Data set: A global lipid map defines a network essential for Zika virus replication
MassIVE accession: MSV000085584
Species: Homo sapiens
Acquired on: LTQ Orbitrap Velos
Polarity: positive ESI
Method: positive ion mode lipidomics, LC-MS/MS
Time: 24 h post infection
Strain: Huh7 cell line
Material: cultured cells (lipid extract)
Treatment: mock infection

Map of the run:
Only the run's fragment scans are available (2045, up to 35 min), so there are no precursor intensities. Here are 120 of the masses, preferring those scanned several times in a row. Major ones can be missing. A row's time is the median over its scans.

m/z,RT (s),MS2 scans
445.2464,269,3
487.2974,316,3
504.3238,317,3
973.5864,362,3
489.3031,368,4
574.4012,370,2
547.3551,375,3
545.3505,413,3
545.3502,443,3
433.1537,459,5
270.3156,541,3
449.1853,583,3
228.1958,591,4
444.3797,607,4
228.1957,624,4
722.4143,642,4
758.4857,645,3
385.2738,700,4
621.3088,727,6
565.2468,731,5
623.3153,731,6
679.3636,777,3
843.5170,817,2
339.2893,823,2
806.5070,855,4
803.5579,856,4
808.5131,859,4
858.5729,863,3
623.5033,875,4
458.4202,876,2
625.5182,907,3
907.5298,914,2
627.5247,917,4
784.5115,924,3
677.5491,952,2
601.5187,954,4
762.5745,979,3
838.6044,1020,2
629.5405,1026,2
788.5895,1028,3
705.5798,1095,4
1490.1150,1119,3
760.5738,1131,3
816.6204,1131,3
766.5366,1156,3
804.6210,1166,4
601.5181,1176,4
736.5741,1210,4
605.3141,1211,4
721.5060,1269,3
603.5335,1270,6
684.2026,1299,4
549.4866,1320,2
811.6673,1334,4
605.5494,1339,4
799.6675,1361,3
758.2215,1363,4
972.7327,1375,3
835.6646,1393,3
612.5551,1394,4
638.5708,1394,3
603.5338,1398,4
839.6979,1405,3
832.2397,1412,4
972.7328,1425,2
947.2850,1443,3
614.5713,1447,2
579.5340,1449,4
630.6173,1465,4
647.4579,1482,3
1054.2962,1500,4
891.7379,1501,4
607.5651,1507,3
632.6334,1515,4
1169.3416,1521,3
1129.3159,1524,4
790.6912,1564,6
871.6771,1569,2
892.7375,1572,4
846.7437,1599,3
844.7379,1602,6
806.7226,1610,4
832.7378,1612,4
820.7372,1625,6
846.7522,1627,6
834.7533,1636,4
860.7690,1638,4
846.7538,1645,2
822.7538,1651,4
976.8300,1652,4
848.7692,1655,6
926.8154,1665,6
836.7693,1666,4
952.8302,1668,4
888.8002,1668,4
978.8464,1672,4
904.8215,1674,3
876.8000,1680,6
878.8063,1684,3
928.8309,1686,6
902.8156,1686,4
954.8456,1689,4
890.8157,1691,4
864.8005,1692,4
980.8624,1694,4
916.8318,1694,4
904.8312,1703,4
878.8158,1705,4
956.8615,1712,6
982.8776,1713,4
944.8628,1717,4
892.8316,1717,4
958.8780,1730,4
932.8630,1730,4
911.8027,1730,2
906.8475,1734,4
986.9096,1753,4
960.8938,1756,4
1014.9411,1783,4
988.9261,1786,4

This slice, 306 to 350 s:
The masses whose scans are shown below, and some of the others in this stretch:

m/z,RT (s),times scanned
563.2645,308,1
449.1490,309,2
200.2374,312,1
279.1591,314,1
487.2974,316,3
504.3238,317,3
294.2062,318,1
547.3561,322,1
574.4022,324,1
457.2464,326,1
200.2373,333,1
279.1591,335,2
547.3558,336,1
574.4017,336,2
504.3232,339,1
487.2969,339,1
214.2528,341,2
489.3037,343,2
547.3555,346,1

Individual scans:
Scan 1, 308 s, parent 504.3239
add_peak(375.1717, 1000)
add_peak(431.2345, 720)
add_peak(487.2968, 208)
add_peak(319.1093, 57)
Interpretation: Ion formula probably C29H47NO4P+.
Fragment ions:
  m/z 319.1093 C17H20O4P+
  m/z 375.1717 C21H28O4P+
  m/z 431.2345 C25H36O4P+ loss of C4H11N
  m/z 487.2968 C29H44O4P+ loss of NH3
Candidates for C29H43O4P [M+NH4]+, with the chance of each:
  CC(C)(C)c1cc2c(c(C(C)(C)C)c1)OP(=O)(O)Oc1c(cc(C(C)(C)C)cc1C(C)(C)C)C2 (47%)
  something else (53%)

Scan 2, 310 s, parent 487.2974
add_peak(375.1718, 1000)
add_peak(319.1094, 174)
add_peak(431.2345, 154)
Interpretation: [M+H]+ of C29H43O4P; best candidate, uncertain: CC(C)(C)c1cc2c(c(C(C)(C)C)c1)OP(=O)(O)Oc1c(cc(C(C)(C)C)cc1C(C)(C)C)C2. Class: Organic phosphoric acids and derivatives.
Fragment ions:
  m/z 319.1094 C17H20O4P+
  m/z 375.1718 C21H28O4P+
  m/z 431.2345 C25H36O4P+ loss of C4H8
Candidates for C29H43O4P [M+H]+, with the chance of each:
  CC(C)(C)c1cc2c(c(C(C)(C)C)c1)OP(=O)(O)Oc1c(cc(C(C)(C)C)cc1C(C)(C)C)C2 (53%)
  CC(C)(C)c1ccc2c(C(C)(C)C)c1Cc1c(C(C)(C)C)ccc(c1C(C)(C)C)OP(=O)(O)O2 (4%)
  COP1(=O)Oc2c(cc(C(C)(C)C)cc2C(C)(C)C)-c2cc(C(C)(C)C)cc(C(C)(C)C)c2O1 (4%)
  CC(C)(C)c1cc2c(c(C(C)(C)C)c1)Cc1c(cc(C(C)(C)C)cc1C(C)(C)C)OP(=O)(O)O2 (4%)
  something else (35%)

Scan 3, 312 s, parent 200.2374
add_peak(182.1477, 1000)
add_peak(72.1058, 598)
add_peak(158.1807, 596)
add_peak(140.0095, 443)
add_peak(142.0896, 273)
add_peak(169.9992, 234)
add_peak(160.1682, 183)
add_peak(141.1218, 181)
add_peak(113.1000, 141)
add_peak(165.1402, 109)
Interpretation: Ion formula probably C13H30N+. Much of the strong signal is not assigned to this ion.

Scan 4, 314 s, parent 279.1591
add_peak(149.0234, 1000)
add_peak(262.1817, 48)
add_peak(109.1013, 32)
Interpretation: Likely formula C16H22O4 ([M+H]+, ion C16H23O4+). Class: Benzene and substituted derivatives.
Fragment ions:
  m/z 149.0234 C8H5O3+

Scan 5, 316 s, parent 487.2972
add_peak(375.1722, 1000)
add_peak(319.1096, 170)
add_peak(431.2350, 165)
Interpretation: [M+H]+ of C29H43O4P; best candidate, uncertain: CC(C)(C)c1cc2c(c(C(C)(C)C)c1)OP(=O)(O)Oc1c(cc(C(C)(C)C)cc1C(C)(C)C)C2. Class: Organic phosphoric acids and derivatives.
Fragment ions:
  m/z 319.1096 C17H20O4P+
  m/z 375.1722 C21H28O4P+
  m/z 431.2350 C25H36O4P+ loss of C4H8
Candidates for C29H43O4P [M+H]+, with the chance of each:
  CC(C)(C)c1cc2c(c(C(C)(C)C)c1)OP(=O)(O)Oc1c(cc(C(C)(C)C)cc1C(C)(C)C)C2 (53%)
  CC(C)(C)c1ccc2c(C(C)(C)C)c1Cc1c(C(C)(C)C)ccc(c1C(C)(C)C)OP(=O)(O)O2 (4%)
  COP1(=O)Oc2c(cc(C(C)(C)C)cc2C(C)(C)C)-c2cc(C(C)(C)C)cc(C(C)(C)C)c2O1 (4%)
  CC(C)(C)c1cc2c(c(C(C)(C)C)c1)Cc1c(cc(C(C)(C)C)cc1C(C)(C)C)OP(=O)(O)O2 (4%)
  something else (35%)

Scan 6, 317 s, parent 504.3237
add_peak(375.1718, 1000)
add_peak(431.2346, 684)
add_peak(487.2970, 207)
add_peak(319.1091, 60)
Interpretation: Elutes with scan 2, and together they fit one molecule, C29H43O4P, as [M+H]+ there and [M+NH4]+ here. That would make the ion C29H47NO4P+.
Fragment ions:
  m/z 319.1091 C17H20O4P+
  m/z 375.1718 C21H28O4P+
  m/z 431.2346 C25H36O4P+ loss of C4H11N
  m/z 487.2970 C29H44O4P+ loss of NH3
Candidates for C29H43O4P [M+NH4]+, with the chance of each:
  CC(C)(C)c1cc2c(c(C(C)(C)C)c1)OP(=O)(O)Oc1c(cc(C(C)(C)C)cc1C(C)(C)C)C2 (47%)
  something else (53%)

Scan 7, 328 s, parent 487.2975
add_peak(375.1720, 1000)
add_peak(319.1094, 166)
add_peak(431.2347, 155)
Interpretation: [M+H]+ of C29H43O4P; best candidate, uncertain: CC(C)(C)c1cc2c(c(C(C)(C)C)c1)OP(=O)(O)Oc1c(cc(C(C)(C)C)cc1C(C)(C)C)C2. Class: Organic phosphoric acids and derivatives.
Fragment ions:
  m/z 319.1094 C17H20O4P+
  m/z 375.1720 C21H28O4P+
  m/z 431.2347 C25H36O4P+ loss of C4H8
Candidates for C29H43O4P [M+H]+, with the chance of each:
  CC(C)(C)c1cc2c(c(C(C)(C)C)c1)OP(=O)(O)Oc1c(cc(C(C)(C)C)cc1C(C)(C)C)C2 (54%)
  CC(C)(C)c1ccc2c(C(C)(C)C)c1Cc1c(C(C)(C)C)ccc(c1C(C)(C)C)OP(=O)(O)O2 (4%)
  COP1(=O)Oc2c(cc(C(C)(C)C)cc2C(C)(C)C)-c2cc(C(C)(C)C)cc(C(C)(C)C)c2O1 (4%)
  CC(C)(C)c1cc2c(c(C(C)(C)C)c1)Cc1c(cc(C(C)(C)C)cc1C(C)(C)C)OP(=O)(O)O2 (4%)
  something else (34%)

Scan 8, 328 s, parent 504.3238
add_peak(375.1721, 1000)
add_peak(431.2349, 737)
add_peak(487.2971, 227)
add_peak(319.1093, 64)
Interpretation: This mass peaks at the same time as that of scan 2, and the two masses fit one molecule, C29H43O4P, as [M+H]+ there and [M+NH4]+ here. The ion is then C29H47NO4P+.
Fragment ions:
  m/z 319.1093 C17H20O4P+
  m/z 375.1721 C21H28O4P+
  m/z 431.2349 C25H36O4P+ loss of C4H11N
  m/z 487.2971 C29H44O4P+ loss of NH3
Candidates for C29H43O4P [M+NH4]+, with the chance of each:
  CC(C)(C)c1cc2c(c(C(C)(C)C)c1)OP(=O)(O)Oc1c(cc(C(C)(C)C)cc1C(C)(C)C)C2 (47%)
  something else (53%)

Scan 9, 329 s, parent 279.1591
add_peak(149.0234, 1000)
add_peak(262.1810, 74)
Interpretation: Likely formula C16H22O4 ([M+H]+, ion C16H23O4+). Class: Benzene and substituted derivatives.
Fragment ions:
  m/z 149.0234 C8H5O3+
Candidates for C16H22O4 [M+H]+, with the chance of each:
  Dibutyl phthalate, CCCCOC(=O)c1ccccc1C(=O)OCCCC (27%)
  Diisobutyl phthalate, CC(C)COC(=O)c1ccccc1C(=O)OCC(C)C (8%)
  Octyl hydrogen phthalate, CCCCCCCCOC(=O)c1ccccc1C(=O)O (6%)
  something else (59%)

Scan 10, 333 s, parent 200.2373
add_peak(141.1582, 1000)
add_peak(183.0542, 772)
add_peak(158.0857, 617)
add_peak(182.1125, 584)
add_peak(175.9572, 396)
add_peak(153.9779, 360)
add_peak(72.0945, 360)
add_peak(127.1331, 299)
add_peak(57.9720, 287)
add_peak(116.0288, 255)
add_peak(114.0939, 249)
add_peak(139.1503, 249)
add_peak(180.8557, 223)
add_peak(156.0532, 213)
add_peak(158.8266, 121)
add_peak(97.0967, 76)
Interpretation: Ion formula probably C13H30N+. Much of the strong signal is not assigned to this ion.

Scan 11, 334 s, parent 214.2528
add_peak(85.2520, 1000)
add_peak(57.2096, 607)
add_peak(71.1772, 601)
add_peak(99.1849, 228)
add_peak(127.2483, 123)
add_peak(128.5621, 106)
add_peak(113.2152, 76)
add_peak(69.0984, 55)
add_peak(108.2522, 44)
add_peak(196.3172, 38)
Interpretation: Ion formula probably C14H32N+. This scan alone may not settle the call. Much of the strong signal is not assigned to this ion.

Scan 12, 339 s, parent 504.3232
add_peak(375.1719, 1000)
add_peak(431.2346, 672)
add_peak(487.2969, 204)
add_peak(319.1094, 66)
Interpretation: Ion formula probably C29H47NO4P+.
Fragment ions:
  m/z 319.1094 C17H20O4P+
  m/z 375.1719 C21H28O4P+
  m/z 431.2346 C25H36O4P+ loss of C4H11N
  m/z 487.2969 C29H44O4P+ loss of NH3
Candidates for C29H43O4P [M+NH4]+, with the chance of each:
  CC(C)(C)c1cc2c(c(C(C)(C)C)c1)OP(=O)(O)Oc1c(cc(C(C)(C)C)cc1C(C)(C)C)C2 (47%)
  something else (53%)

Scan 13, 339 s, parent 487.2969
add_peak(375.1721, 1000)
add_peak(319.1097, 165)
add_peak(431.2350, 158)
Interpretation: [M+H]+ of C29H43O4P; best candidate, uncertain: CC(C)(C)c1cc2c(c(C(C)(C)C)c1)OP(=O)(O)Oc1c(cc(C(C)(C)C)cc1C(C)(C)C)C2. Class: Organic phosphoric acids and derivatives.
Fragment ions:
  m/z 319.1097 C17H20O4P+
  m/z 375.1721 C21H28O4P+
  m/z 431.2350 C25H36O4P+ loss of C4H8
Candidates for C29H43O4P [M+H]+, with the chance of each:
  CC(C)(C)c1cc2c(c(C(C)(C)C)c1)OP(=O)(O)Oc1c(cc(C(C)(C)C)cc1C(C)(C)C)C2 (54%)
  CC(C)(C)c1ccc2c(C(C)(C)C)c1Cc1c(C(C)(C)C)ccc(c1C(C)(C)C)OP(=O)(O)O2 (4%)
  COP1(=O)Oc2c(cc(C(C)(C)C)cc2C(C)(C)C)-c2cc(C(C)(C)C)cc(C(C)(C)C)c2O1 (4%)
  CC(C)(C)c1cc2c(c(C(C)(C)C)c1)Cc1c(cc(C(C)(C)C)cc1C(C)(C)C)OP(=O)(O)O2 (4%)
  something else (34%)

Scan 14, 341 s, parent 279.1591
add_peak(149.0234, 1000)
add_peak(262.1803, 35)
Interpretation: Likely formula C16H22O4 ([M+H]+, ion C16H23O4+). Class: Benzene and substituted derivatives.
Fragment ions:
  m/z 149.0234 C8H5O3+
Candidates for C16H22O4 [M+H]+, with the chance of each:
  Dibutyl phthalate, CCCCOC(=O)c1ccccc1C(=O)OCCCC (27%)
  Diisobutyl phthalate, CC(C)COC(=O)c1ccccc1C(=O)OCC(C)C (7%)
  Octyl hydrogen phthalate, CCCCCCCCOC(=O)c1ccccc1C(=O)O (6%)
  something else (60%)

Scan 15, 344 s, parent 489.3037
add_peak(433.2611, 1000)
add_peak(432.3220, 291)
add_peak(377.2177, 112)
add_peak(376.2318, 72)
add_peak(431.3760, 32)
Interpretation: Ion formula probably C29H44O4P+. The selected precursor is its M+2 isotope peak.

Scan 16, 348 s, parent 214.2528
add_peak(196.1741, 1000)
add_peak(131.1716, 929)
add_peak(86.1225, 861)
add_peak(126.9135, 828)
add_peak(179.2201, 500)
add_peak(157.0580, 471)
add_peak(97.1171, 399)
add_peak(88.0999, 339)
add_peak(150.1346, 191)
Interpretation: Ion formula probably C14H32N+. Much of the strong signal is not assigned to this ion.

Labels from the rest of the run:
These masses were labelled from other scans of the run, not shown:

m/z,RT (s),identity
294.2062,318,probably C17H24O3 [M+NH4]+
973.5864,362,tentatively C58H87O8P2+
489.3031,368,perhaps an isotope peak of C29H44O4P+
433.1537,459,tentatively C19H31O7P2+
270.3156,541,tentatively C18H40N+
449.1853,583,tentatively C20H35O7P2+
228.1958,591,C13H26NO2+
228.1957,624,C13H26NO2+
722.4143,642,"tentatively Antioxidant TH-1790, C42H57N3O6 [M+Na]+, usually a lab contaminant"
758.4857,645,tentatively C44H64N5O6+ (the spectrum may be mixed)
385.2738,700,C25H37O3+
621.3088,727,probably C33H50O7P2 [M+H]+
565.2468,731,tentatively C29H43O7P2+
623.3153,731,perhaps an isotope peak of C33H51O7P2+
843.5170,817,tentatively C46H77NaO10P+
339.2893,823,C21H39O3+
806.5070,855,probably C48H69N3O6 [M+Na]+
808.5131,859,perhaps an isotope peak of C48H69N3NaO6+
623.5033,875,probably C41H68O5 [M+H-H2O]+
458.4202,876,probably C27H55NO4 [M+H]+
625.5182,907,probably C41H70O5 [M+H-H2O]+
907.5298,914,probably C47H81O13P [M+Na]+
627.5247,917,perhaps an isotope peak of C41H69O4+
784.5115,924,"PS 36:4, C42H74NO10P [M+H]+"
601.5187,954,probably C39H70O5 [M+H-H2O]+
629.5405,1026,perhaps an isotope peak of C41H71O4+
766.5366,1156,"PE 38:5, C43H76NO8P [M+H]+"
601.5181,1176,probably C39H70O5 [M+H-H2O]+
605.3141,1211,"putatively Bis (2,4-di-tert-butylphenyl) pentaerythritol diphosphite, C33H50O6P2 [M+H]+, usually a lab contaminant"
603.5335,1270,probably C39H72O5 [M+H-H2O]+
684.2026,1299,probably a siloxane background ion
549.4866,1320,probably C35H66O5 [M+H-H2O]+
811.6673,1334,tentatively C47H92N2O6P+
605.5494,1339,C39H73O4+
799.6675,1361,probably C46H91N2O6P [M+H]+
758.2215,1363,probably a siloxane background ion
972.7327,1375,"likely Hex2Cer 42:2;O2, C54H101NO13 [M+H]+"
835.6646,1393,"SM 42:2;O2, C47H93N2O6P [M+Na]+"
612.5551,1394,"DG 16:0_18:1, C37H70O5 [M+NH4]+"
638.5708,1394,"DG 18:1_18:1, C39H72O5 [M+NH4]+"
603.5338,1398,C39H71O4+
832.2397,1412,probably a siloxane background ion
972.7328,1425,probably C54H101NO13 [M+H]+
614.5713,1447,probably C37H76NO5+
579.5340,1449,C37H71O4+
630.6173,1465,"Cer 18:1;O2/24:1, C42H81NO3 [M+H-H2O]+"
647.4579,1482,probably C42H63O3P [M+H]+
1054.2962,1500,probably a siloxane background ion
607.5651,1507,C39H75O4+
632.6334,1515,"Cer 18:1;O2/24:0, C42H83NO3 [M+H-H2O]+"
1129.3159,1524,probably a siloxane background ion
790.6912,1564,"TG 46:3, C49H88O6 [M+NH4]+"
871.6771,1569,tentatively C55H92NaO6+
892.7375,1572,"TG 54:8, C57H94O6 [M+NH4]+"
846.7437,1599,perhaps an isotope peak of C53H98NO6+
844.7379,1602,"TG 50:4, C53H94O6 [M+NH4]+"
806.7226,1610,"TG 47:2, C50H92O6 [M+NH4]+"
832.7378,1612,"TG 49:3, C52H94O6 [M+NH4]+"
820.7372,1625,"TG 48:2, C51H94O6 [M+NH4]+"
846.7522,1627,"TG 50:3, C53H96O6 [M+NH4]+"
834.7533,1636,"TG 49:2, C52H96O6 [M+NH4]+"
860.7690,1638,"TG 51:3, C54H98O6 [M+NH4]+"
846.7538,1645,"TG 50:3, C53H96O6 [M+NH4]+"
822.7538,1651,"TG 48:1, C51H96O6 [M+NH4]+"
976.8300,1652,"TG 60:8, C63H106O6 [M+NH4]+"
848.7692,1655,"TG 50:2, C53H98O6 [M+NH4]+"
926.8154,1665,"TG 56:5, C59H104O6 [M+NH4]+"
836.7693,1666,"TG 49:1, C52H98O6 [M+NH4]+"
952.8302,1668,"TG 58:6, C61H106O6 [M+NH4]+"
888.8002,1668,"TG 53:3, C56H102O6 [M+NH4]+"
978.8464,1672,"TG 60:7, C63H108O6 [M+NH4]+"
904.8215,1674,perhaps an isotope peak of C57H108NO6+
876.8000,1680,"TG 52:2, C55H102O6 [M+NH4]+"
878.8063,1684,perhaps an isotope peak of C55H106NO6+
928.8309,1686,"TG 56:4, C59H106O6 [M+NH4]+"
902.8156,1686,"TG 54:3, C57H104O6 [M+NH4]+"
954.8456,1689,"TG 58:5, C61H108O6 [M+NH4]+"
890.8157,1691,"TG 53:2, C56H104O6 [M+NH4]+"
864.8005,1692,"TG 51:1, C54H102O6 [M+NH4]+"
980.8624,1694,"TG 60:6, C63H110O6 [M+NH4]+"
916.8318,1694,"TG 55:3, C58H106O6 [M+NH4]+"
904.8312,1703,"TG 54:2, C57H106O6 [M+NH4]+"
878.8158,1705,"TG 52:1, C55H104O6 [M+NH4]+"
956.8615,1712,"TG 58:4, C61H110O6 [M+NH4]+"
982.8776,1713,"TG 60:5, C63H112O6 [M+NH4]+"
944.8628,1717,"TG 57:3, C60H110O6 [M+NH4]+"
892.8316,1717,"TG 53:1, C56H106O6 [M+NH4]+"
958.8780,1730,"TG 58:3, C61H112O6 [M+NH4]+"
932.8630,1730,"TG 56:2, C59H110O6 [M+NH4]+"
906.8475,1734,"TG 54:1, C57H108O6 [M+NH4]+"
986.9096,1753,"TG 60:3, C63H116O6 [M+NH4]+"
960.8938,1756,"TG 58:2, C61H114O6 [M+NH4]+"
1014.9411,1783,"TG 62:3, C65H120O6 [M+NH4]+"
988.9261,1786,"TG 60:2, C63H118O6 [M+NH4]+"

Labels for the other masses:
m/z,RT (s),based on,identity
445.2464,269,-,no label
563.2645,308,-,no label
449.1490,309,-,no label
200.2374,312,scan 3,tentatively C13H30N+ (the spectrum may be mixed)
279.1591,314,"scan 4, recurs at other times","probably C16H22O4 [M+H]+ (perhaps background, or a peak's tail)"
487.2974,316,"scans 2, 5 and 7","tentatively CC(C)(C)c1cc2c(c(C(C)(C)C)c1)OP(=O)(O)Oc1c(cc(C(C)(C)C)cc1C(C)(C)C)C2, C29H43O4P [M+H]+, usually a lab contaminant"
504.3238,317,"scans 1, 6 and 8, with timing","probably [M+NH4]+ of the molecule that gives 487.2974 (C29H43O4P), usually a lab contaminant"
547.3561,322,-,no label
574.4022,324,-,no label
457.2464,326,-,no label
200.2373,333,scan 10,tentatively C13H30N+ (the spectrum may be mixed)
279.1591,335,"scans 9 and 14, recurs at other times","probably C16H22O4 [M+H]+ (perhaps background, or a peak's tail)"
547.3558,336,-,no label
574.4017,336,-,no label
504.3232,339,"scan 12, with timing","probably [M+NH4]+ of the molecule that gives 487.2969 (C29H43O4P), usually a lab contaminant"
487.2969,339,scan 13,"tentatively CC(C)(C)c1cc2c(c(C(C)(C)C)c1)OP(=O)(O)Oc1c(cc(C(C)(C)C)cc1C(C)(C)C)C2, C29H43O4P [M+H]+, usually a lab contaminant"
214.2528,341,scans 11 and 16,tentatively C14H32N+ (the spectrum may be mixed)
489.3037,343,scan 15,perhaps an isotope peak of C29H44O4P+
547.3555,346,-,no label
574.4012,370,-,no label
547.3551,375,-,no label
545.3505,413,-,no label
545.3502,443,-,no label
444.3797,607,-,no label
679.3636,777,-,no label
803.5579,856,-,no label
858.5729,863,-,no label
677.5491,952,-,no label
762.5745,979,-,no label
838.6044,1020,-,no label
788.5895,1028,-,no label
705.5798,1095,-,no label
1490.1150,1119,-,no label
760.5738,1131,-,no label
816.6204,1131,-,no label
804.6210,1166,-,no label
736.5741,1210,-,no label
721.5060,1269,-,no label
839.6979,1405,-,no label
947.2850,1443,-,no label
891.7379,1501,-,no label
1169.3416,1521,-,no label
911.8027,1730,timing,probably [M+Na]+ of the molecule that gives 906.8475 (TG 54:1)

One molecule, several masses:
- At 316 s, 2 masses probably come from one molecule, tentatively CC(C)(C)c1cc2c(c(C(C)(C)C)c1)OP(=O)(O)Oc1c(cc(C(C)(C)C)cc1C(C)(C)C)C2 (C29H43O4P), usually a lab contaminant: 487.2974 [M+H]+ and 504.3238 [M+NH4]+.
- At 339 s, 2 masses probably come from one molecule, tentatively CC(C)(C)c1cc2c(c(C(C)(C)C)c1)OP(=O)(O)Oc1c(cc(C(C)(C)C)cc1C(C)(C)C)C2 (C29H43O4P), usually a lab contaminant: 487.2969 [M+H]+ and 504.3232 [M+NH4]+.
- At 1734 s, 2 masses probably come from one molecule, TG 54:1 (C57H108O6): 906.8475 [M+NH4]+ and 911.8027 [M+Na]+.